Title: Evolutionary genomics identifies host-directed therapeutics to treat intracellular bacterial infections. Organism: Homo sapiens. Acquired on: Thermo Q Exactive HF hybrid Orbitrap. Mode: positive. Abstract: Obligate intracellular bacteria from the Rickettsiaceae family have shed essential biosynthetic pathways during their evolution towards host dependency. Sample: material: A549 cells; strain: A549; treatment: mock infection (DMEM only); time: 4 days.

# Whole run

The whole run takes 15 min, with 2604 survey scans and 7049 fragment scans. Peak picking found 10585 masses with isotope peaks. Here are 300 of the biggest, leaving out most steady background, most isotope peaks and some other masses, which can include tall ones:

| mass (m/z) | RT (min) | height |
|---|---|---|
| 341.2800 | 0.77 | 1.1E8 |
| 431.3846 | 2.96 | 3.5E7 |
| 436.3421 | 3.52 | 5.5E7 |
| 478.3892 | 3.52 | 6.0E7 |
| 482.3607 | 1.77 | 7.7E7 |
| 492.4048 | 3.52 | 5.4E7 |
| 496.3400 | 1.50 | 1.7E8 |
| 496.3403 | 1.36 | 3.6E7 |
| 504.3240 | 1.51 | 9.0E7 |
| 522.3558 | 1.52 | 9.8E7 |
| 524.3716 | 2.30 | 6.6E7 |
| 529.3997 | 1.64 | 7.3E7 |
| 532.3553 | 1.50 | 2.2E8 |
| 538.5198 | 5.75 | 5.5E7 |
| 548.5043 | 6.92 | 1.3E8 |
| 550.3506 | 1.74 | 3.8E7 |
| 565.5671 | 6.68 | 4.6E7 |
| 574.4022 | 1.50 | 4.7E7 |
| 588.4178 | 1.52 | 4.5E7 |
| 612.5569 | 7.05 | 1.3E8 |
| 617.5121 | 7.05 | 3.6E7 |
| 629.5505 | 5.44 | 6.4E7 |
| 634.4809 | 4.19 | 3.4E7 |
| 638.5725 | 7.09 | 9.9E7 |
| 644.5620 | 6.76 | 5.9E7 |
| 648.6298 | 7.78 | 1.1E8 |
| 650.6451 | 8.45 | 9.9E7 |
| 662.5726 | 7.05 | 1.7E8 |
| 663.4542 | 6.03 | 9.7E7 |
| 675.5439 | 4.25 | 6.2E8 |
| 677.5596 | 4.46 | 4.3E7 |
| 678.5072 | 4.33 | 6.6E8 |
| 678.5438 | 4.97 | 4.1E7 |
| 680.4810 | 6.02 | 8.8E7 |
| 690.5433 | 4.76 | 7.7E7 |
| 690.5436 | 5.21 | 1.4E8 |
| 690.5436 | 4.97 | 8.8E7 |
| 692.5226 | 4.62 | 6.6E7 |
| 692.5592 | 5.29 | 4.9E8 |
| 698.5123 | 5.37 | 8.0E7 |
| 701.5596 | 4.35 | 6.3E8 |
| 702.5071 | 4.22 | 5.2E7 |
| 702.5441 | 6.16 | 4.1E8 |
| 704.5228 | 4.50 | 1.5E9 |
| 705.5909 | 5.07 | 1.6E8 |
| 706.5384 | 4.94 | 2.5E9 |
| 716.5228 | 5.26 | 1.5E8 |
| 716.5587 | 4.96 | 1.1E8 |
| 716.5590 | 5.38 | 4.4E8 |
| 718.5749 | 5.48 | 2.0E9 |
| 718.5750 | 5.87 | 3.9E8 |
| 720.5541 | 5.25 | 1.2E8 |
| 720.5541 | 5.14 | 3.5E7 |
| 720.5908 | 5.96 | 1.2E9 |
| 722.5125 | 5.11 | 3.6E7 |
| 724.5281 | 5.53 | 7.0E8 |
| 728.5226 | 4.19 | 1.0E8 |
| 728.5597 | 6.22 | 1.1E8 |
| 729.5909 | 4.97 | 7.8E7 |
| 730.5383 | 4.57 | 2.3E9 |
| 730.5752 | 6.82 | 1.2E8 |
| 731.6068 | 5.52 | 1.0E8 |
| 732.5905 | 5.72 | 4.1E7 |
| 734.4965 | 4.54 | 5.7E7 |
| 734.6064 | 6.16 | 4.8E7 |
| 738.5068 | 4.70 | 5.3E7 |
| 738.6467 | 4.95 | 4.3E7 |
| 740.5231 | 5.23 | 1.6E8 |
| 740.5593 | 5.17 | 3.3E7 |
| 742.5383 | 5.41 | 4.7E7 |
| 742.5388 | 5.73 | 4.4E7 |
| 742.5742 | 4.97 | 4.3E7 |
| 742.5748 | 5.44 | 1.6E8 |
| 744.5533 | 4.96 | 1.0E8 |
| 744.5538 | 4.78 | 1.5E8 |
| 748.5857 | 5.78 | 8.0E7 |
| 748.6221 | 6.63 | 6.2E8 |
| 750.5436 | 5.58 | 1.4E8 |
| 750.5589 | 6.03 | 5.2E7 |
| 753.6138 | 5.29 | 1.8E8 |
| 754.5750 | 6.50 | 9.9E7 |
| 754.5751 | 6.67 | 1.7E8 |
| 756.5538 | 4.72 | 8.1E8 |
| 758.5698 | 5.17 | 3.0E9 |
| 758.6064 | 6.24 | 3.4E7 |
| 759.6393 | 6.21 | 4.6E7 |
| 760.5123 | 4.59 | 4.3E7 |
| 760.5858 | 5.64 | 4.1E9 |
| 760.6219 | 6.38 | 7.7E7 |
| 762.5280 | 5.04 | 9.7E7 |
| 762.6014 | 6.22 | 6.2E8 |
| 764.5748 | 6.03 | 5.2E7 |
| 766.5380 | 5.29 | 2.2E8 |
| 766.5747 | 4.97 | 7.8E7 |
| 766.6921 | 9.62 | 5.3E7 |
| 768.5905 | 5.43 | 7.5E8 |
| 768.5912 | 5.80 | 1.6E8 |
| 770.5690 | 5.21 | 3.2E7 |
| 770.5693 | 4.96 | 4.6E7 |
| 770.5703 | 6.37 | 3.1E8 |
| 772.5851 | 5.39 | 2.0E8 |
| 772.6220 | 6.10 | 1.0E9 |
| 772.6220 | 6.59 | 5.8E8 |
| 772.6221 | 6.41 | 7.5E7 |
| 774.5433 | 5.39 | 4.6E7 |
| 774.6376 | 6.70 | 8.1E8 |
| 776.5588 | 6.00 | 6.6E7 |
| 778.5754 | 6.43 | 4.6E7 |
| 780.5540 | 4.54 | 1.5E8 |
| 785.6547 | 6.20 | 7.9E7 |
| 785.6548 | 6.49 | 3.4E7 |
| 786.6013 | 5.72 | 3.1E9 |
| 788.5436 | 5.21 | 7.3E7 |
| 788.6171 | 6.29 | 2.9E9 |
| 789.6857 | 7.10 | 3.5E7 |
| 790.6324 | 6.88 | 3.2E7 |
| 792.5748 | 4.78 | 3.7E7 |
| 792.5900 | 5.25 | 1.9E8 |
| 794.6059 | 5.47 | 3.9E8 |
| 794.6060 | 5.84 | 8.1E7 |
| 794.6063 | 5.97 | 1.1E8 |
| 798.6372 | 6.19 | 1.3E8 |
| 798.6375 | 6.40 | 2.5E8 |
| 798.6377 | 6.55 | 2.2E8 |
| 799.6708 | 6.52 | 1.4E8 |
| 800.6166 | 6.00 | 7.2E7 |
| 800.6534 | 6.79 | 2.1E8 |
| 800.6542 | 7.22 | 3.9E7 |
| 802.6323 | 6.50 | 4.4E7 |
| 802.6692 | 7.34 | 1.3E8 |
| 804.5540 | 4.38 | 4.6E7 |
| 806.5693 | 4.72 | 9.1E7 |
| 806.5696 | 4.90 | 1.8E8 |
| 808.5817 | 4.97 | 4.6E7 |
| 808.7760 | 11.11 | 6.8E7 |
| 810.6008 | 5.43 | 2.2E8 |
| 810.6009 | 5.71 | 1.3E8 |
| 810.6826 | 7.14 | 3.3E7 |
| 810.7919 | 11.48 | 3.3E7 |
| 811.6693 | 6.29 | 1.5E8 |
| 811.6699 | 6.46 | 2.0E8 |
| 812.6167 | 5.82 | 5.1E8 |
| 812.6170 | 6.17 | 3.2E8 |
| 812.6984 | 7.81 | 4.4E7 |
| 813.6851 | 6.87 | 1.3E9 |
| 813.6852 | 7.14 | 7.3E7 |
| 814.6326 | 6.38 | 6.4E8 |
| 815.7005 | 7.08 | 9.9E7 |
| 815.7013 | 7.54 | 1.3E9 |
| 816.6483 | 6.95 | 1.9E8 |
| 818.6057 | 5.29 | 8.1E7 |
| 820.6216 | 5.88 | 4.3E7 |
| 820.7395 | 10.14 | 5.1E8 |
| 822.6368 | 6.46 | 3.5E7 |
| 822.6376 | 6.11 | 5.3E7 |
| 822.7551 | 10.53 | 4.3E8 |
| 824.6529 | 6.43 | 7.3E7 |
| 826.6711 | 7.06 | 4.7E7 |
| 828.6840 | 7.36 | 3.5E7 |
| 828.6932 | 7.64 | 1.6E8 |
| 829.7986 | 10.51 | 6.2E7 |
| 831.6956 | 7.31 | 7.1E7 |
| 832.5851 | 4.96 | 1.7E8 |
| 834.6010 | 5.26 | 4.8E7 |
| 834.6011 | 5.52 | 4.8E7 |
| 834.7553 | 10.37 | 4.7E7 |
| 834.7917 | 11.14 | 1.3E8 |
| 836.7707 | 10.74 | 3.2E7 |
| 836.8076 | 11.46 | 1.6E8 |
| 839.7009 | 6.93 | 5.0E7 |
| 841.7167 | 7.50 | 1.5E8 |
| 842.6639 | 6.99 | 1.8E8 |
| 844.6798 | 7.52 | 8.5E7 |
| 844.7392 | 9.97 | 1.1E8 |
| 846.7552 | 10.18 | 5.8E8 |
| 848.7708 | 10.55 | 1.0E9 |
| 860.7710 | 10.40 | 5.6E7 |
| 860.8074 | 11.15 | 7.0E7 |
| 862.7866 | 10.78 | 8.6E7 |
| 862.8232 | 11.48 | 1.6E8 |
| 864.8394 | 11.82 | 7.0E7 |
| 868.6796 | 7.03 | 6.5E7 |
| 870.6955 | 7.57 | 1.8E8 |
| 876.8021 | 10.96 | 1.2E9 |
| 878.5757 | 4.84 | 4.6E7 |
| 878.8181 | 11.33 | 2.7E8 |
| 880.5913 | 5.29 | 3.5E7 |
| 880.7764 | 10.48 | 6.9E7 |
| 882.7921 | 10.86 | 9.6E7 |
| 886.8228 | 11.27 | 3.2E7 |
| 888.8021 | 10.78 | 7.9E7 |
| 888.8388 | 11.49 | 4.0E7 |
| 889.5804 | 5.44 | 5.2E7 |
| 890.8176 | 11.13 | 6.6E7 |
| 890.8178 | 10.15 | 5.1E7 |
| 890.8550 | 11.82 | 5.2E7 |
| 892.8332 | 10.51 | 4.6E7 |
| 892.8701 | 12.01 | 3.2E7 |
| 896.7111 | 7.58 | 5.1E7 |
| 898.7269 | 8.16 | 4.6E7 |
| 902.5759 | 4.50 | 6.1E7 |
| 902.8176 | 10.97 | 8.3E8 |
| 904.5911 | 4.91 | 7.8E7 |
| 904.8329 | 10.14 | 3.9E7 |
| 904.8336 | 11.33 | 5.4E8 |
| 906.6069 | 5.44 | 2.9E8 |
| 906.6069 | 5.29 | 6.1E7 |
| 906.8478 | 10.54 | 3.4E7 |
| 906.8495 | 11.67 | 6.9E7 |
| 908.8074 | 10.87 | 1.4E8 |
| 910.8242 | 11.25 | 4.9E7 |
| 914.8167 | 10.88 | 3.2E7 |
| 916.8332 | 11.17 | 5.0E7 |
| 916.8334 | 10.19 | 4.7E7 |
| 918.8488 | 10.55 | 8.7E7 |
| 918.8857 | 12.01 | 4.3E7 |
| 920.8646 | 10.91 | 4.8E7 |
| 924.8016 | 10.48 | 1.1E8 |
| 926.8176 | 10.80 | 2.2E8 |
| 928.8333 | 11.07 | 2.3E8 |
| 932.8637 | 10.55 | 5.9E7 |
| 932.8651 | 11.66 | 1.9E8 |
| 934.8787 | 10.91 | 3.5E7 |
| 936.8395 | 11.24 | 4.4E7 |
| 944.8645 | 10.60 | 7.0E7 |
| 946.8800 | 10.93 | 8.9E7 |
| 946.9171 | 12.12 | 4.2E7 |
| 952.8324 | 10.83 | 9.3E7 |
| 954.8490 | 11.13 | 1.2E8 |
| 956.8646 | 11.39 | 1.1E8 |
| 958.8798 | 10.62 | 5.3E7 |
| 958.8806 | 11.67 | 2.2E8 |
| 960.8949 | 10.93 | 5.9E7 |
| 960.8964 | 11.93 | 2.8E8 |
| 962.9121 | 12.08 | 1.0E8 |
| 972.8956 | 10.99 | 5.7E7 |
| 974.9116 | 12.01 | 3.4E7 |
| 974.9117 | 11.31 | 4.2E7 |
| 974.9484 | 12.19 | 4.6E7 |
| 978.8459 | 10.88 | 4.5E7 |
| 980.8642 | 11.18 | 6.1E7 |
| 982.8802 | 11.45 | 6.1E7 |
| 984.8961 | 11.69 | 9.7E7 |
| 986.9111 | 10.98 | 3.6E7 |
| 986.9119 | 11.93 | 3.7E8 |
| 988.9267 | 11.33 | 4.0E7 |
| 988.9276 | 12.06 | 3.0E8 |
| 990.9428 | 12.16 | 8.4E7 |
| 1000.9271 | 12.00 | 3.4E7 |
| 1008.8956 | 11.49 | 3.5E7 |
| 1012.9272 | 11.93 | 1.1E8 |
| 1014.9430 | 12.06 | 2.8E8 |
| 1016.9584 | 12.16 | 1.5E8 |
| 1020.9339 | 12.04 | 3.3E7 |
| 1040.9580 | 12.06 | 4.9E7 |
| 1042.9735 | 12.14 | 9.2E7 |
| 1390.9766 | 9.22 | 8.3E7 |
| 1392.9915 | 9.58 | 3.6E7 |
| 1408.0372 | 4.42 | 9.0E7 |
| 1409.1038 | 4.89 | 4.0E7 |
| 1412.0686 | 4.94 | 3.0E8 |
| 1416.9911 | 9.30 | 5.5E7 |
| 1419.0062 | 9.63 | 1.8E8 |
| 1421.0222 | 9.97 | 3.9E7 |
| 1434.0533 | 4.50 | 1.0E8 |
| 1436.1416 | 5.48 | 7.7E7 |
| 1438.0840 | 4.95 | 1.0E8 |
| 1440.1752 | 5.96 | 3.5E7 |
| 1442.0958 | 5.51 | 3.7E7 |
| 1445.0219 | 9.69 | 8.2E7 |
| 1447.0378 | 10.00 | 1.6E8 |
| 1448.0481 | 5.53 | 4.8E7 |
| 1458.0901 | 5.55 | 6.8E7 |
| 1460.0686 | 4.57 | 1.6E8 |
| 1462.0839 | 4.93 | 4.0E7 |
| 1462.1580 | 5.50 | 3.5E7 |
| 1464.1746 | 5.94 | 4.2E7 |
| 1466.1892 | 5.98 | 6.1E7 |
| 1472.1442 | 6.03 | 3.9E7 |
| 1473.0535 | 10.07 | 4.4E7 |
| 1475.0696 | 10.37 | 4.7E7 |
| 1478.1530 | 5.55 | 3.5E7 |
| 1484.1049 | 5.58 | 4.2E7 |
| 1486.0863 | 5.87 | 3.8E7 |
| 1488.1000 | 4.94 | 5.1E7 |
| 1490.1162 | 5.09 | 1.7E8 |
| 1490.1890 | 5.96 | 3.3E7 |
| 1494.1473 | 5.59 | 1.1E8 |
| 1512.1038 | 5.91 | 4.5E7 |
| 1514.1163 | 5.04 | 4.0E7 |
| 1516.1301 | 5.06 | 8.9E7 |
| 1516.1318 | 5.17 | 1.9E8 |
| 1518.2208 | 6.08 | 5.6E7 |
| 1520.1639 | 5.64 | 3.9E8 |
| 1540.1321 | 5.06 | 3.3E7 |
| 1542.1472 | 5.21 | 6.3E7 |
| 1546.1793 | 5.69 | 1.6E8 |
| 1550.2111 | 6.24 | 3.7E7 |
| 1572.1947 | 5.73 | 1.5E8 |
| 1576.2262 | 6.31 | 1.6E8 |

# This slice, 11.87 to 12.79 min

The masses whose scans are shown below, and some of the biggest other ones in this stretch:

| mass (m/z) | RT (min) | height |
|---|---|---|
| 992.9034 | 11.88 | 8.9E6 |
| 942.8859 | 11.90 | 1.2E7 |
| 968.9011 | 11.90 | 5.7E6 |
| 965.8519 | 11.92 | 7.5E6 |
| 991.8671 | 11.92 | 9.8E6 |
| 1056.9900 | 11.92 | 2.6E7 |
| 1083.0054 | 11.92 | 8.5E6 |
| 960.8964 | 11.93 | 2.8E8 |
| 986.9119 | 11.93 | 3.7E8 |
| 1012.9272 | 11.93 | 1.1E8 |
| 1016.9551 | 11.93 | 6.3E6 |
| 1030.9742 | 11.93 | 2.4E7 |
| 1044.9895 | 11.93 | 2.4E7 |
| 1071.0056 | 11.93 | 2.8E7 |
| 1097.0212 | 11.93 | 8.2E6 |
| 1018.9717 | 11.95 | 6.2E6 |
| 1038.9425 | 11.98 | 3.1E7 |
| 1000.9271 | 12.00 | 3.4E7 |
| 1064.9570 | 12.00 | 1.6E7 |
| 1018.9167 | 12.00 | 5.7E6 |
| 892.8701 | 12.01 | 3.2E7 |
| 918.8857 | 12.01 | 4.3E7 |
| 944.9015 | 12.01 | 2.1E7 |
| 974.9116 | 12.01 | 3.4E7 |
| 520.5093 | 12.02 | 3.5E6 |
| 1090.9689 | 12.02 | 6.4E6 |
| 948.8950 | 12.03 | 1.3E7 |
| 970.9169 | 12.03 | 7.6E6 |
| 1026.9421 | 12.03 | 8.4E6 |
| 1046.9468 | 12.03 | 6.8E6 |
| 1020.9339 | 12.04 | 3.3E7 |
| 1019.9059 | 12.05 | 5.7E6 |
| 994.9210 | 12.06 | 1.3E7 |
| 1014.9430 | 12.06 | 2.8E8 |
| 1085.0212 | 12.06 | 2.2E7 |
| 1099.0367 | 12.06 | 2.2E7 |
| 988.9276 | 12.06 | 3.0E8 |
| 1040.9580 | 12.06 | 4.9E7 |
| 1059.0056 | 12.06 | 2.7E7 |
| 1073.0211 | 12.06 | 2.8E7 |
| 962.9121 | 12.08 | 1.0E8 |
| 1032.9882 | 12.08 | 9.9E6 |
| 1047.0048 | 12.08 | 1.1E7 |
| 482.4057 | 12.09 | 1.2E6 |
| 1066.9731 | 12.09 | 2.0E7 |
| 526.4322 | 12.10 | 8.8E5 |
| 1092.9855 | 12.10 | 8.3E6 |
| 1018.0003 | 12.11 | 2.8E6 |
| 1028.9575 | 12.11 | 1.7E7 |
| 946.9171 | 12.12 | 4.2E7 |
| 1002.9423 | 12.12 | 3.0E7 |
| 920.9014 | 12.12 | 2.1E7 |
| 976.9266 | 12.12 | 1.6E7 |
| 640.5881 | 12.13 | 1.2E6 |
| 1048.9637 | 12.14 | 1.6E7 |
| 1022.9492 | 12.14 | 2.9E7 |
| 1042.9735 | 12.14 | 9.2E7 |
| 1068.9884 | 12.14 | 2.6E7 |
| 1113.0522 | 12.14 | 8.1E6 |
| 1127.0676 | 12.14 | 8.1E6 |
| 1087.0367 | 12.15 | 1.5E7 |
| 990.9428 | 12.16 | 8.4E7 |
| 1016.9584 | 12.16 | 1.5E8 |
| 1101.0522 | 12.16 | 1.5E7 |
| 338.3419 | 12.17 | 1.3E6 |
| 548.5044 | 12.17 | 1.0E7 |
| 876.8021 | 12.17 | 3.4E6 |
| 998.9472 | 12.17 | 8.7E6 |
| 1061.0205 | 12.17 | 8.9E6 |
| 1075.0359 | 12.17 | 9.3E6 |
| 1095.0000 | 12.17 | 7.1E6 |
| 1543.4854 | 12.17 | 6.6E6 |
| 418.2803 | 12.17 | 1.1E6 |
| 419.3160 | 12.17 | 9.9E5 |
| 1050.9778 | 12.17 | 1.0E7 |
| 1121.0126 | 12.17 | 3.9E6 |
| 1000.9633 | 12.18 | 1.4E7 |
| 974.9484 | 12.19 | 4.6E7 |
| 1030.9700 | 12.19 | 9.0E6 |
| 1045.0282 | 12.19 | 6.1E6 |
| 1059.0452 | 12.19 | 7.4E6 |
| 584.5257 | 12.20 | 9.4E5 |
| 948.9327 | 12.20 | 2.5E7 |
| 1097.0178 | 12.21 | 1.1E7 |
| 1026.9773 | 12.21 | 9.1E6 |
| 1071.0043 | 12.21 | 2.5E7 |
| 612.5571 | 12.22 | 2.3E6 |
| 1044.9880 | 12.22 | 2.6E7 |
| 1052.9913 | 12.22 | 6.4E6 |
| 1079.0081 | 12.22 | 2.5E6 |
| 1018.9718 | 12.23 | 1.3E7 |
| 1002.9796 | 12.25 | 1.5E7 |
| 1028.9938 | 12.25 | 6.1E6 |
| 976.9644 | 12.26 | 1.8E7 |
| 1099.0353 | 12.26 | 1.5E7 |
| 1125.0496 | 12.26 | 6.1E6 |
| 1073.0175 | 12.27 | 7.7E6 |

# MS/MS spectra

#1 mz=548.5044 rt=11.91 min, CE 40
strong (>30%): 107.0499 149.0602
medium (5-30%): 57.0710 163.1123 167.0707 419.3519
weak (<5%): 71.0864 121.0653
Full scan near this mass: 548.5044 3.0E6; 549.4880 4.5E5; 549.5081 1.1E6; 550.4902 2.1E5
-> Likely Irganox 1076, CCCCCCCCCCCCCCCCCCOC(=O)CCc1cc(C(C)(C)C)c(O)c(C(C)(C)C)c1 or a close isomer (C35H62O3, [M+NH4]+). Estimated probability 0.78. Likely class: Fatty Acyls.
Peaks: 57.0710: C4H9+ | 71.0864: C5H11+ | 107.0499: C7H7O+ | 121.0653: C8H9O+ | 149.0602: C9H9O2+ | 163.1123: C11H15O+ | 167.0707: C9H11O3+

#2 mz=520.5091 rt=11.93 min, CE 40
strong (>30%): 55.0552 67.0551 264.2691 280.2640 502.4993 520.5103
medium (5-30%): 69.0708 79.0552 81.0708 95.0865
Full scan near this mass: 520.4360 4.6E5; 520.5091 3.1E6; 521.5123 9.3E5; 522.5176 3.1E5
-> The ion is C34H66NO2+. Estimated probability 0.99.
Peaks: 55.0552: C4H7+ | 67.0551: C5H7+ | 69.0708: C5H9+ | 79.0552: C6H7+ | 81.0708: C6H9+ | 95.0865: C7H11+ | 520.5103: C34H66NO2+ precursor

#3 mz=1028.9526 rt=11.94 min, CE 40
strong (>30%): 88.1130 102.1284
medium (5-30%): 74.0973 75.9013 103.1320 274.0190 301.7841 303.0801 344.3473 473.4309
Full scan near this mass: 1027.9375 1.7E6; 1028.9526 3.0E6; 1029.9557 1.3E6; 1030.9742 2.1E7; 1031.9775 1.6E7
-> Low-mass fragments fit 102.1284 C6H16N+, 88.1130 C5H14N+, 74.0973 C4H12N+. No confident formula. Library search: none.

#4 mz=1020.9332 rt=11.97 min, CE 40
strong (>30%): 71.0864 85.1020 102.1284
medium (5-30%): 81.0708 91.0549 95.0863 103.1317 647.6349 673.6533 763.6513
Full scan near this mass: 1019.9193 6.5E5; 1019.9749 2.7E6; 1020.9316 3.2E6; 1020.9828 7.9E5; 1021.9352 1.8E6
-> Ion formula probably C67H122NO5+. Another ion of the same compound would help confirm this. Estimated probability 0.88.
Peaks: 71.0864: C5H11+ | 81.0708: C6H9+ | 85.1020: C6H13+ | 91.0549: C7H7+ | 95.0863: C7H11+ | 102.1284: C6H16N+ | 673.6533: C45H85O3+ | 763.6513: C50H85NO4+•

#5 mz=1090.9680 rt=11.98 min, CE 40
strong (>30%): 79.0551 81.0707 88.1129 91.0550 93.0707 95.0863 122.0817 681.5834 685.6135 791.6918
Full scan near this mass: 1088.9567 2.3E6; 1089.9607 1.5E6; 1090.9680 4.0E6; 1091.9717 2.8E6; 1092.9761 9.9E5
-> Ion formula probably C71H126NO6+. What was isolated is the M+2 isotope of that ion. Estimated probability 0.80.

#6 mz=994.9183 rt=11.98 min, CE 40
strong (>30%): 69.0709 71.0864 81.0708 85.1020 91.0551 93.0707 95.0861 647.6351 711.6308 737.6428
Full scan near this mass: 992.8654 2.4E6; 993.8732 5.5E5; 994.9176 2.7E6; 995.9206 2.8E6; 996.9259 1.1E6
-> Ion formula probably C65H120NO5+. Estimated probability 0.52.
Peaks: 69.0709: C5H9+ | 71.0864: C5H11+ | 81.0708: C6H9+ | 85.1020: C6H13+ | 91.0551: C7H7+ | 93.0707: C7H9+ | 95.0861: C7H11+

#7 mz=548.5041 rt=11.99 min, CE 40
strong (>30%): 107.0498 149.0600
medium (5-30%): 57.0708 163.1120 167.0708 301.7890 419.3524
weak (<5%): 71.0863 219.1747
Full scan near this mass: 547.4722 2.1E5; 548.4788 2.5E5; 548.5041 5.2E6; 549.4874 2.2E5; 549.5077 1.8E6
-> Likely Irganox 1076, CCCCCCCCCCCCCCCCCCOC(=O)CCc1cc(C(C)(C)C)c(O)c(C(C)(C)C)c1 or a close isomer (C35H62O3, [M+NH4]+). Estimated probability 0.82. Likely class: Fatty Acyls.
Peaks: 57.0708: C4H9+ | 71.0863: C5H11+ | 107.0498: C7H7O+ | 149.0600: C9H9O2+ | 163.1120: C11H15O+ | 167.0708: C9H11O3+

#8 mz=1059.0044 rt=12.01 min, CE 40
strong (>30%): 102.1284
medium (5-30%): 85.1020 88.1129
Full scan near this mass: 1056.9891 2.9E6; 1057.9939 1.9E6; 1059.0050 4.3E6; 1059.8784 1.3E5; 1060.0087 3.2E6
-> Ion formula probably C68H132NO6+. A better scan would help confirm this. Estimated probability 0.70.
Peaks: 85.1020: C6H13+

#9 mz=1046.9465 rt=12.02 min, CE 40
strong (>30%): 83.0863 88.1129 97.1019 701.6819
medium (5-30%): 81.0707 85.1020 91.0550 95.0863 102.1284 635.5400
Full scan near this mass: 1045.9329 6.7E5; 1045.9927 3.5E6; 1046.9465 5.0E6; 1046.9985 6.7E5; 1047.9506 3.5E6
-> Ion formula probably C69H124NO5+. Estimated probability 0.61.
Peaks: 81.0707: C6H9+ | 83.0863: C6H11+ | 85.1020: C6H13+ | 91.0550: C7H7+ | 95.0863: C7H11+ | 97.1019: C7H13+

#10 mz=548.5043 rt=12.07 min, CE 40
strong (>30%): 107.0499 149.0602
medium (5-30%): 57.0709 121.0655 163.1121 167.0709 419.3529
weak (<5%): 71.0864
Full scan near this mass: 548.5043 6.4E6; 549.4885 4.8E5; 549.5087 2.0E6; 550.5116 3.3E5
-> Likely Irganox 1076, CCCCCCCCCCCCCCCCCCOC(=O)CCc1cc(C(C)(C)C)c(O)c(C(C)(C)C)c1 or a close isomer (C35H62O3, [M+NH4]+). Estimated probability 0.82. Likely class: Fatty Acyls.
Peaks: 57.0709: C4H9+ | 71.0864: C5H11+ | 107.0499: C7H7O+ | 121.0655: C8H9O+ | 149.0602: C9H9O2+ | 163.1121: C11H15O+ | 167.0709: C9H11O3+

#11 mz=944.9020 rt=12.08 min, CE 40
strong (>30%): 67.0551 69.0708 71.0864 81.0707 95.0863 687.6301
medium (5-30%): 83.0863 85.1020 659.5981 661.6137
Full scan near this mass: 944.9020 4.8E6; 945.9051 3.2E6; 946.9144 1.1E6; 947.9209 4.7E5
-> Ion formula probably C61H118NO5+. Estimated probability 0.53.
Peaks: 67.0551: C5H7+ | 69.0708: C5H9+ | 71.0864: C5H11+ | 81.0707: C6H9+ | 83.0863: C6H11+ | 85.1020: C6H13+ | 95.0863: C7H11+

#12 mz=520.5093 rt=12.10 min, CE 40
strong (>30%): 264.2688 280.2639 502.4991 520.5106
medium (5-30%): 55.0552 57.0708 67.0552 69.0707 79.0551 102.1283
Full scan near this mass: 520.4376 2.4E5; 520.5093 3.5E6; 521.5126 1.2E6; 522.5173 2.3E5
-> The ion is C34H66NO2+. Estimated probability 0.99.
Peaks: 55.0552: C4H7+ | 57.0708: C4H9+ | 67.0552: C5H7+ | 69.0707: C5H9+ | 79.0551: C6H7+ | 102.1283: C6H16N+ | 520.5106: C34H66NO2+ precursor

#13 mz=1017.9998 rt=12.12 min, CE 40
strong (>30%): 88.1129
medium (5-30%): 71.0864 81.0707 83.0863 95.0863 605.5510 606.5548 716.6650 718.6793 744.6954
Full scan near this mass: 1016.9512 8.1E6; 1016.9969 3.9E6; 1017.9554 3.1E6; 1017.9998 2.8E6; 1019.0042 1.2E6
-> Low-mass fragments fit 95.0863 C7H11+, 88.1129 C5H14N+, 83.0863 C6H11+, 81.0707 C6H9+, 71.0864 C5H11+. No confident formula. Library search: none. The spectrum may be mixed.

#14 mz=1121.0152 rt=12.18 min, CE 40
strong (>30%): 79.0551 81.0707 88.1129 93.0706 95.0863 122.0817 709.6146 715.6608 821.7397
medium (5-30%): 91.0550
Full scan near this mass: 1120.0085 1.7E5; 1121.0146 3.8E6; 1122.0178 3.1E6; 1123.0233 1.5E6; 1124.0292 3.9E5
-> Ion formula probably C71H135NNaO6+. Another ion of the same compound would help confirm this. Estimated probability 0.75.
Peaks: 79.0551: C6H7+ | 81.0707: C6H9+ | 88.1129: C5H14N+ | 91.0550: C7H7+ | 93.0706: C7H9+ | 95.0863: C7H11+ | 122.0817: C4H12NO3+ | 709.6146: C45H82NaO4+ | 715.6608: C45H88NaO4+ | 821.7397: C53H98NaO4+

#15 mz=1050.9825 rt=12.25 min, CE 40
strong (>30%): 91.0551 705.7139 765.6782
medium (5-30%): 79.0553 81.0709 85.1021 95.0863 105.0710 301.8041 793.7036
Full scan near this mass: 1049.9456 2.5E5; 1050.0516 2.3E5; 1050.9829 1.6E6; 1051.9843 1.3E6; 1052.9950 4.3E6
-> Ion formula probably C69H128NO5+.
Peaks: 79.0553: C6H7+ | 81.0709: C6H9+ | 85.1021: C6H13+ | 91.0551: C7H7+ | 95.0863: C7H11+ | 105.0710: C8H9+ | 765.6782: C51H89O4+

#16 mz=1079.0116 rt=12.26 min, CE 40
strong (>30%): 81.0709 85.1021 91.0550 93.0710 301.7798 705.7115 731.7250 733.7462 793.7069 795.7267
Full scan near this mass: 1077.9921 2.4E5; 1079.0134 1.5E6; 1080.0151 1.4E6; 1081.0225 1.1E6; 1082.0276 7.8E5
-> Ion formula probably C69H133NNaO5+. Another ion of the same compound would help confirm this. Estimated probability 0.57.
Peaks: 81.0709: C6H9+ | 85.1021: C6H13+ | 91.0550: C7H7+ | 93.0710: C7H9+ | 733.7462: C49H97O3+ | 795.7267: C51H96NaO4+

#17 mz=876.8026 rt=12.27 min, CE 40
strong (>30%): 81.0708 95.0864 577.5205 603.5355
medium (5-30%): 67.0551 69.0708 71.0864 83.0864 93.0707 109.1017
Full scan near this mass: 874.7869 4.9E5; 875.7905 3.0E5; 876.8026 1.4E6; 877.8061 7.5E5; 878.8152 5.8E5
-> [M+NH4]+ of TG 52:2, C55H102O6 (rule-based lipid annotation).
Peaks: 67.0551: C5H7+ | 69.0708: C5H9+ | 71.0864: C5H11+ | 81.0708: C6H9+ | 83.0864: C6H11+ | 93.0707: C7H9+ | 95.0864: C7H11+ | 109.1017: C8H13+

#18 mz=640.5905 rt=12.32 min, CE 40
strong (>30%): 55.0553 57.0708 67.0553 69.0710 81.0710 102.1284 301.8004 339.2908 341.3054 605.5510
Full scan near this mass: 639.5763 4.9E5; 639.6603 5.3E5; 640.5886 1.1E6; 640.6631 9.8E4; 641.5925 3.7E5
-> The ion is C39H78NO5+. Estimated probability 0.99. Likely class: Glycerolipids.
Peaks: 55.0553: C4H7+ | 57.0708: C4H9+ | 67.0553: C5H7+ | 69.0710: C5H9+ | 81.0710: C6H9+ | 339.2908: C21H39O3+

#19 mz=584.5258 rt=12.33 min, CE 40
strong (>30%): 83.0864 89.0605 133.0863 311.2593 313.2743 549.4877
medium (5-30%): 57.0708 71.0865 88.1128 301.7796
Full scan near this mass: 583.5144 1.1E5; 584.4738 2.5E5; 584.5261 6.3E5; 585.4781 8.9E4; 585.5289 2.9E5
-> The ion is C35H70NO5+. Estimated probability 1.00. Likely class: Glycerolipids.
Peaks: 57.0708: C4H9+ | 71.0865: C5H11+ | 83.0864: C6H11+ | 311.2593: C19H35O3+

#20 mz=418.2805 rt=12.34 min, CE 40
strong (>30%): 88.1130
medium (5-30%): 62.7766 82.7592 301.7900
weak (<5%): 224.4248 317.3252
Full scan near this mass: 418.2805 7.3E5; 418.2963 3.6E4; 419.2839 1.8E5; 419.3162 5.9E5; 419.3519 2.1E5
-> Ion formula probably C21H40NO7+. A better scan would help confirm this. Estimated probability 0.70.
Peaks: 88.1130: C5H14N+

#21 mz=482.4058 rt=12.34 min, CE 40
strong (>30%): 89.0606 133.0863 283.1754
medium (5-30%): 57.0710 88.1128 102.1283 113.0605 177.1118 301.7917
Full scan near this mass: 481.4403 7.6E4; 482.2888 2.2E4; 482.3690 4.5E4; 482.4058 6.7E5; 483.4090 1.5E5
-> The ion is C25H56NO7+. Estimated probability 0.98. Likely class: Organooxygen compounds.
Peaks: 57.0710: C4H9+ | 113.0605: C6H9O2+

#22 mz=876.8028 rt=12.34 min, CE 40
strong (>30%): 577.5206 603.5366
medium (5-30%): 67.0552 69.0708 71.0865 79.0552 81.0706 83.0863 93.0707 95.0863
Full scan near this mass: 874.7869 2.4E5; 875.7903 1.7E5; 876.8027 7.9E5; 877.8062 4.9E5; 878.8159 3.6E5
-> Level 3: TG 52:2 | C55H102O6 | [M+NH4]+.
Peaks: 67.0552: C5H7+ | 69.0708: C5H9+ | 71.0865: C5H11+ | 79.0552: C6H7+ | 81.0706: C6H9+ | 83.0863: C6H11+ | 93.0707: C7H9+ | 95.0863: C7H11+

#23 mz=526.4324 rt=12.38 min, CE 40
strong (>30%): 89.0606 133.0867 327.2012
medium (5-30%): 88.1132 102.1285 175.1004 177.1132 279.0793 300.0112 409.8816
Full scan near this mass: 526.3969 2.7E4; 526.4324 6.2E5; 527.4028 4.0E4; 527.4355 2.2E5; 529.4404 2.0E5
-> The ion is C27H60NO8+. Estimated probability 0.94. Likely class: Organooxygen compounds.

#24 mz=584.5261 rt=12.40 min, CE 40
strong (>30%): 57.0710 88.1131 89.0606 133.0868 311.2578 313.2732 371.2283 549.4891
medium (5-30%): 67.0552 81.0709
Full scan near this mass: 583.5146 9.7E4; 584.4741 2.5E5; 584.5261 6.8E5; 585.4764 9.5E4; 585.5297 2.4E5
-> The ion is C35H70NO5+. Estimated probability 1.00. Likely class: Glycerolipids.
Peaks: 57.0710: C4H9+ | 67.0552: C5H7+ | 81.0709: C6H9+

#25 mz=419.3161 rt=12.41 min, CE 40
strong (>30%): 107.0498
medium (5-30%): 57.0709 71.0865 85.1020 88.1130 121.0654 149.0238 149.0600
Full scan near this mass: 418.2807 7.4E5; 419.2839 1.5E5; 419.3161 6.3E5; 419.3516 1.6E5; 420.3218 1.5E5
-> C26H43O4+; most likely C26H42O4 as [M+H]+. No structure assigned. Estimated probability 0.97.
Peaks: 57.0709: C4H9+ | 71.0865: C5H11+ | 85.1020: C6H13+ | 107.0498: C7H7O+ | 121.0654: C8H9O+ | 149.0238: C8H5O3+ | 149.0600: C9H9O2+

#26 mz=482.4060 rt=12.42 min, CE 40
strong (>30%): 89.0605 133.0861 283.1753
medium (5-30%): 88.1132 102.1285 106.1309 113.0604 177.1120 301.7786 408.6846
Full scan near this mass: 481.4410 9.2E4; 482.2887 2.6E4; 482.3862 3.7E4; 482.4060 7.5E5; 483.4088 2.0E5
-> The ion is C25H56NO7+. Estimated probability 0.98. Likely class: Organooxygen compounds.
Peaks: 113.0604: C6H9O2+

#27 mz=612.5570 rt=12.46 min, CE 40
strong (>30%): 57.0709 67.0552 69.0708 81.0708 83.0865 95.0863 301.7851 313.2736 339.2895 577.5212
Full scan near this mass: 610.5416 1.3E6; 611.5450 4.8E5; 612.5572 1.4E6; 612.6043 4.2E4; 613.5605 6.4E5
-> The ion is C37H74NO5+. Estimated probability 1.00. Likely class: Glycerolipids.
Peaks: 57.0709: C4H9+ | 67.0552: C5H7+ | 69.0708: C5H9+ | 81.0708: C6H9+ | 83.0865: C6H11+ | 95.0863: C7H11+ | 577.5212: C37H69O4+ (loss of H2O + NH3)

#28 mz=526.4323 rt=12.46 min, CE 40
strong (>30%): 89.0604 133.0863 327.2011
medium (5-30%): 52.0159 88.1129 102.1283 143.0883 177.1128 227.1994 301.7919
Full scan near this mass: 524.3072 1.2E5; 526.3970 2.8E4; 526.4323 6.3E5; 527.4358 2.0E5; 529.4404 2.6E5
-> The ion is C27H60NO8+. Estimated probability 0.94. Likely class: Organooxygen compounds.

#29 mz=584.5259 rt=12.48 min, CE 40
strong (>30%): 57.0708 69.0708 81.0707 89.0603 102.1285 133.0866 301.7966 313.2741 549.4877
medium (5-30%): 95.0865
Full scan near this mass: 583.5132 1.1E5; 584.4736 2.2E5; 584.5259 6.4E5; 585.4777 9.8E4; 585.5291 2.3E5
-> The ion is C35H70NO5+. Estimated probability 1.00. Likely class: Glycerolipids.
Peaks: 57.0708: C4H9+ | 69.0708: C5H9+ | 81.0707: C6H9+ | 95.0865: C7H11+

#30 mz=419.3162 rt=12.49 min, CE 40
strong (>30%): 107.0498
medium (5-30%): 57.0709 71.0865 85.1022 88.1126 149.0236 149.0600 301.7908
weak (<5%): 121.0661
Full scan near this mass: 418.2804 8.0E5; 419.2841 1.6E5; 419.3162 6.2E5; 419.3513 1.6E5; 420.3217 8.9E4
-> C26H43O4+; most likely C26H42O4 as [M+H]+. No structure assigned. Estimated probability 0.96.
Peaks: 57.0709: C4H9+ | 71.0865: C5H11+ | 85.1022: C6H13+ | 107.0498: C7H7O+ | 121.0661: C8H9O+ | 149.0236: C8H5O3+ | 149.0600: C9H9O2+

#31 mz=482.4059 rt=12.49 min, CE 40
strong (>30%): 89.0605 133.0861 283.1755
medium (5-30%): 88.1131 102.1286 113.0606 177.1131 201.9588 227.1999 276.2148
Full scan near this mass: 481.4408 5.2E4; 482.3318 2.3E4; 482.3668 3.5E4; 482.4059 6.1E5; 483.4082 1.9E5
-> The ion is C25H56NO7+. Estimated probability 0.98. Likely class: Organooxygen compounds.
Peaks: 113.0606: C6H9O2+

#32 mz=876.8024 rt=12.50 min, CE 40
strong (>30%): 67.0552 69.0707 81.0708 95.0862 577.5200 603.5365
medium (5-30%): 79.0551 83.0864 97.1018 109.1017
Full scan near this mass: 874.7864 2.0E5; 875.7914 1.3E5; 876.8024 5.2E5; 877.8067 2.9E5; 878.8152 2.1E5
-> [M+NH4]+ of TG 52:2, C55H102O6 (rule-based lipid annotation).
Peaks: 67.0552: C5H7+ | 69.0707: C5H9+ | 79.0551: C6H7+ | 81.0708: C6H9+ | 83.0864: C6H11+ | 95.0862: C7H11+ | 97.1018: C7H13+ | 109.1017: C8H13+

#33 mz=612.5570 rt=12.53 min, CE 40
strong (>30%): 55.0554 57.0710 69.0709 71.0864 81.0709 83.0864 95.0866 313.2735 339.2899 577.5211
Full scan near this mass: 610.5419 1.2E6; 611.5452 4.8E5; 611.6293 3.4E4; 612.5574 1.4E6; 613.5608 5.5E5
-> Ion formula probably C37H74NO5+.
Peaks: 55.0554: C4H7+ | 57.0710: C4H9+ | 69.0709: C5H9+ | 71.0864: C5H11+ | 81.0709: C6H9+ | 83.0864: C6H11+ | 95.0866: C7H11+ | 577.5211: C37H69O4+ (loss of H2O + NH3)

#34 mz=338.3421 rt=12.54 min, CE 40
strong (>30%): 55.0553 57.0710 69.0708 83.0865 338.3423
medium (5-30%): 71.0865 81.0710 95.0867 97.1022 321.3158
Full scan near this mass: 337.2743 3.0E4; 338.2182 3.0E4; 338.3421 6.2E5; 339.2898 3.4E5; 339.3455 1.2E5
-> The ion is C22H44NO+. Estimated probability 1.00.
Peaks: 55.0553: C4H7+ | 57.0710: C4H9+ | 69.0708: C5H9+ | 71.0865: C5H11+ | 81.0710: C6H9+ | 83.0865: C6H11+ | 95.0867: C7H11+ | 97.1022: C7H13+ | 338.3423: C22H44NO+ precursor

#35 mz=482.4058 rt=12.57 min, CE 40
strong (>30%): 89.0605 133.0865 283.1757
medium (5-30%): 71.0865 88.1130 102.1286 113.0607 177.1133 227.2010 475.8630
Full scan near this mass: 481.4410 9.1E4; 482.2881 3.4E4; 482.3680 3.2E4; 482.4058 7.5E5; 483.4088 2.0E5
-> The ion is C25H56NO7+. Estimated probability 0.98. Likely class: Organooxygen compounds.
Peaks: 71.0865: C5H11+ | 113.0607: C6H9O2+

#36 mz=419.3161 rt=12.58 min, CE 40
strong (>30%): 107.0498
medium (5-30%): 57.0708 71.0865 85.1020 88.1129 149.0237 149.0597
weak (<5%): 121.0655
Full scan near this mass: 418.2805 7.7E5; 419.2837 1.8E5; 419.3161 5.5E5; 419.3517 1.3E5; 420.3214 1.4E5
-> C26H43O4+; most likely C26H42O4 as [M+H]+. No structure assigned. Estimated probability 0.96.
Peaks: 57.0708: C4H9+ | 71.0865: C5H11+ | 85.1020: C6H13+ | 107.0498: C7H7O+ | 121.0655: C8H9O+ | 149.0237: C8H5O3+

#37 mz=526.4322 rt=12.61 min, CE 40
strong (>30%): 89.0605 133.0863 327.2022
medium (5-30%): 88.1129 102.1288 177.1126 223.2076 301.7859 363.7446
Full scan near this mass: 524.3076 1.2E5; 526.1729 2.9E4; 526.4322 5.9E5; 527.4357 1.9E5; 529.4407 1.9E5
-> C27H60NO8+; most likely C27H56O8 as [M+NH4]+. No structure assigned. Estimated probability 0.96. Likely class: Organooxygen compounds.
Chance of each structure for C27H56O8 [M+NH4]+: CCCCCCCCCCCCCOCCOCCOCCOCCOCCOCCOCCO (19%) | CCCCCCCCCCCC(C)OCCOCCOCCOCCOCCOCCOCCO (in silico) (10%) | something else (71%)
Peaks: 223.2076: C15H27O+

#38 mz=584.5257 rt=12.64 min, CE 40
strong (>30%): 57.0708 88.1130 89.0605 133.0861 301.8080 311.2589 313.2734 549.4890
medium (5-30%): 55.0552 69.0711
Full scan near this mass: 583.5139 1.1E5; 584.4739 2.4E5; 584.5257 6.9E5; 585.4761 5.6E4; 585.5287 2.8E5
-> The ion is C35H70NO5+. Estimated probability 1.00.
Peaks: 55.0552: C4H7+ | 57.0708: C4H9+ | 69.0711: C5H9+

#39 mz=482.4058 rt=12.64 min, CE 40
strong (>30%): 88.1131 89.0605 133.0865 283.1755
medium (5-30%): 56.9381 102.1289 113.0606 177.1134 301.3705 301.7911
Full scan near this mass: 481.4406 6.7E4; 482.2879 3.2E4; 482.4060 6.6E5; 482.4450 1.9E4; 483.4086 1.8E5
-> The ion is C25H56NO7+. Estimated probability 0.98. Likely class: Organooxygen compounds.
Peaks: 113.0606: C6H9O2+

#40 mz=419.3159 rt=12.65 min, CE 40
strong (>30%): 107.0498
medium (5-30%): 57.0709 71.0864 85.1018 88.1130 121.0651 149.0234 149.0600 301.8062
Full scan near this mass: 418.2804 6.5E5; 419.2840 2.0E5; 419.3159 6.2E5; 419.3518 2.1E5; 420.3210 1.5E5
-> C26H43O4+; most likely C26H42O4 as [M+H]+. No structure assigned. Estimated probability 0.97.
Peaks: 57.0709: C4H9+ | 71.0864: C5H11+ | 85.1018: C6H13+ | 107.0498: C7H7O+ | 121.0651: C8H9O+ | 149.0234: C8H5O3+ | 149.0600: C9H9O2+

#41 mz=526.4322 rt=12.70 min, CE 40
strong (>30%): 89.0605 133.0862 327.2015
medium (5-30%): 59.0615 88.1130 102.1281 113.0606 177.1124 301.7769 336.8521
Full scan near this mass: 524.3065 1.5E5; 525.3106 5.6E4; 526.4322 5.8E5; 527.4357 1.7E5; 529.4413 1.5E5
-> C27H60NO8+; most likely C27H56O8 as [M+NH4]+. No structure assigned. Estimated probability 0.95.
Chance of each structure for C27H56O8 [M+NH4]+: CCCCCCCCCCCCCOCCOCCOCCOCCOCCOCCOCCO (19%) | CCCCCCCCCCCC(C)OCCOCCOCCOCCOCCOCCOCCO (in silico) (10%) | something else (71%)
Peaks: 113.0606: C6H9O2+

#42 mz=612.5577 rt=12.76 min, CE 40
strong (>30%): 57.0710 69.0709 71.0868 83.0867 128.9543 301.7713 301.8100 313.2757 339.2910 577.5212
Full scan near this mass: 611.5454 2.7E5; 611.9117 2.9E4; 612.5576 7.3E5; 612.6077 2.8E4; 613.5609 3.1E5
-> Fragments are those of a diacylglycerol. Mass fits DG 16:0_18:1, C37H70O5, as [M+NH4]+. Chain lengths come from the fragments; sn-positions and double-bond positions are open.
Peaks: 57.0710: C4H9+ | 69.0709: C5H9+ | 71.0868: C5H11+ | 83.0867: C6H11+ | 313.2757: C19H37O3+ | 339.2910: C21H39O3+ | 577.5212: C37H69O4+ (loss of H2O + NH3)

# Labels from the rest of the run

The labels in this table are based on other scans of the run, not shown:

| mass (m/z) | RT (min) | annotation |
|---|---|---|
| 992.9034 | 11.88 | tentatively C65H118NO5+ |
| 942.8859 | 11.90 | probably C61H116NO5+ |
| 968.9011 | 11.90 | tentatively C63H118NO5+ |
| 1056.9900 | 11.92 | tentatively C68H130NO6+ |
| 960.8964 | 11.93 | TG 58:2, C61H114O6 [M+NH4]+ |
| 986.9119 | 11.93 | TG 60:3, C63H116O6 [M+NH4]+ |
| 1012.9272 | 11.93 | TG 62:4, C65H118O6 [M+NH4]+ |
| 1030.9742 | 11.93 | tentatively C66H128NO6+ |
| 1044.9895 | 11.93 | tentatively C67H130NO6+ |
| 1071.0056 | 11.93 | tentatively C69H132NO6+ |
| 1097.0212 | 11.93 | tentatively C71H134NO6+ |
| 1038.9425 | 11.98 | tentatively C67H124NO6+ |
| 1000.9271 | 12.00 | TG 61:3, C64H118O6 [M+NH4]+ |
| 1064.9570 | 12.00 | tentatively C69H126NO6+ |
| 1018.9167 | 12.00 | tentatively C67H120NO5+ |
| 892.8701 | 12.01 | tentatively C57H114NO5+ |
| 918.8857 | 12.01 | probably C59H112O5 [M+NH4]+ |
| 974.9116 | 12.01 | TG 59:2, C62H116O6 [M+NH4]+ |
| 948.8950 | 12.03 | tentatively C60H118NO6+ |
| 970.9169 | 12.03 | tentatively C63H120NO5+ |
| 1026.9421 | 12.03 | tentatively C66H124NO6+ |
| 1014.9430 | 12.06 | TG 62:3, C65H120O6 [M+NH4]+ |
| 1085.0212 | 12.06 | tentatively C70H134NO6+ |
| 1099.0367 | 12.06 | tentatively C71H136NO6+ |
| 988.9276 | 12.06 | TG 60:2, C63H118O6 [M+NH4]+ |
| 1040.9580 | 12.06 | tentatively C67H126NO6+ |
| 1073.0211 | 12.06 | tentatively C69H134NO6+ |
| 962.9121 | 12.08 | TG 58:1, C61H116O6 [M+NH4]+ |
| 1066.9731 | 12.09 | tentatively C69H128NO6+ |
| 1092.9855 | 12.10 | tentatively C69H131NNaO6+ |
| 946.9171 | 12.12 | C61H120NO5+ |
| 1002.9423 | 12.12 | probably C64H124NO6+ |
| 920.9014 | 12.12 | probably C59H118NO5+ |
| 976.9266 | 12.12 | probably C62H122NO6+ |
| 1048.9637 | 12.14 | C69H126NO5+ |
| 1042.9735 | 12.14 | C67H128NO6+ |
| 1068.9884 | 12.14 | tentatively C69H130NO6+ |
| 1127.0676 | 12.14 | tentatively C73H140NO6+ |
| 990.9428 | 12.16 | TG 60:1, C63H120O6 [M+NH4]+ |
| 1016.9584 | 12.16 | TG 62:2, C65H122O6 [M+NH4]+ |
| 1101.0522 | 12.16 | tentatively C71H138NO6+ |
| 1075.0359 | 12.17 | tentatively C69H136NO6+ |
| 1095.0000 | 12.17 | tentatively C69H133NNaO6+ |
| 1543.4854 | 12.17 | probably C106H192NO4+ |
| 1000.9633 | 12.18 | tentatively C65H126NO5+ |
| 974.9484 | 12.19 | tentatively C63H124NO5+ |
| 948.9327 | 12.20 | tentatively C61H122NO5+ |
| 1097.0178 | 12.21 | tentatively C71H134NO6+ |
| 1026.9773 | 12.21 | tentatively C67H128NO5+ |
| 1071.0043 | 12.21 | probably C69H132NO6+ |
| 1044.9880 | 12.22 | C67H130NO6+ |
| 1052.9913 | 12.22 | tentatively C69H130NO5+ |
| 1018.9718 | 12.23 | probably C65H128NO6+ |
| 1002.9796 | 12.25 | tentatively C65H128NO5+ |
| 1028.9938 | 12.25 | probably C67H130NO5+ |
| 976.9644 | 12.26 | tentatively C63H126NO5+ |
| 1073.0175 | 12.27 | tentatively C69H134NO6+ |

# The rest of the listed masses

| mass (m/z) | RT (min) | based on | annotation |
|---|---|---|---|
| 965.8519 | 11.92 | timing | probably [M+Na]+ of the molecule that gives 960.8964 (TG 58:2) |
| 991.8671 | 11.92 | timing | probably [M+Na]+ of the molecule that gives 986.9119 (TG 60:3) |
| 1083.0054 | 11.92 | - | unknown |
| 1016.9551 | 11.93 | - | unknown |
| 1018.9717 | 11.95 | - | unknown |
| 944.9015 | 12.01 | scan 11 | tentatively C61H118NO5+ |
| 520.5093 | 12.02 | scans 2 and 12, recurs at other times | C34H66NO2+ (perhaps background, or a peak's tail) |
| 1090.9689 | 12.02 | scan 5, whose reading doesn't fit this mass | unknown |
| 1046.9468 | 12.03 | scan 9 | tentatively C69H124NO5+ |
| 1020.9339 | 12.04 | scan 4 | tentatively C67H122NO5+ |
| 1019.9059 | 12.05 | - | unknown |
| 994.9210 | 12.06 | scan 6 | tentatively C65H120NO5+ |
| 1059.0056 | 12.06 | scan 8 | tentatively C68H132NO6+ |
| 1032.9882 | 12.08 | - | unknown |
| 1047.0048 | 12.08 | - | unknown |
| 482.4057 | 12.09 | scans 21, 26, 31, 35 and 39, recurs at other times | C25H56NO7+ (perhaps background, or a peak's tail) |
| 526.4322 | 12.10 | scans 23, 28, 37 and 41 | probably C27H56O8 [M+NH4]+ |
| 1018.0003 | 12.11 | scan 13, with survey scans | probably an isotope peak of 1016.9965 |
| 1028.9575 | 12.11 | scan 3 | unknown |
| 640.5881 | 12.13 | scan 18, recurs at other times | C39H78NO5+ (perhaps background, or a peak's tail) |
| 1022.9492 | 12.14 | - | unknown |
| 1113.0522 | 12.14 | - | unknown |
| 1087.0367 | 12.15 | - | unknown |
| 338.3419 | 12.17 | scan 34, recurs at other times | C22H44NO+ (perhaps background, or a peak's tail) |
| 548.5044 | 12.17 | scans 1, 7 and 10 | likely Irganox 1076 or an isomer, C35H62O3 [M+NH4]+, usually a lab contaminant |
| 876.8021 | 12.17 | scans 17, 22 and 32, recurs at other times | TG 52:2, C55H102O6 [M+NH4]+ (perhaps background, or a peak's tail) |
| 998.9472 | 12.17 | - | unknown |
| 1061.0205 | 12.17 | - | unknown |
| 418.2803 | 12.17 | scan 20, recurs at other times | tentatively C21H40NO7+ (perhaps background, or a peak's tail) |
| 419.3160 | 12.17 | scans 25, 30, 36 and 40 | probably C26H42O4 [M+H]+ |
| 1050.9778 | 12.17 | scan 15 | tentatively C69H128NO5+ |
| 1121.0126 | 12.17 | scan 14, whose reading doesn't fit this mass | unknown |
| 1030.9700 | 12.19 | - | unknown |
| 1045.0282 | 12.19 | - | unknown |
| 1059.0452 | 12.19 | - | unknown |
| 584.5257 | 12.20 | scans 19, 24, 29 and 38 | C35H70NO5+ |
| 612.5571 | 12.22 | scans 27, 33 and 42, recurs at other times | DG 16:0_18:1, C37H70O5 [M+NH4]+ (perhaps background, or a peak's tail) |
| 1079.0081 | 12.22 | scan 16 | tentatively C69H133NNaO5+ |
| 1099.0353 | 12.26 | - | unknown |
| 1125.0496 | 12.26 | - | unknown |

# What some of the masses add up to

- At 11.93 min, 2 masses probably come from one molecule, TG 60:3 (C63H116O6): 986.9119 [M+NH4]+ and 991.8671 [M+Na]+.
- At 11.93 min, 2 masses probably come from one molecule, TG 58:2 (C61H114O6): 960.8964 [M+NH4]+ and 965.8519 [M+Na]+.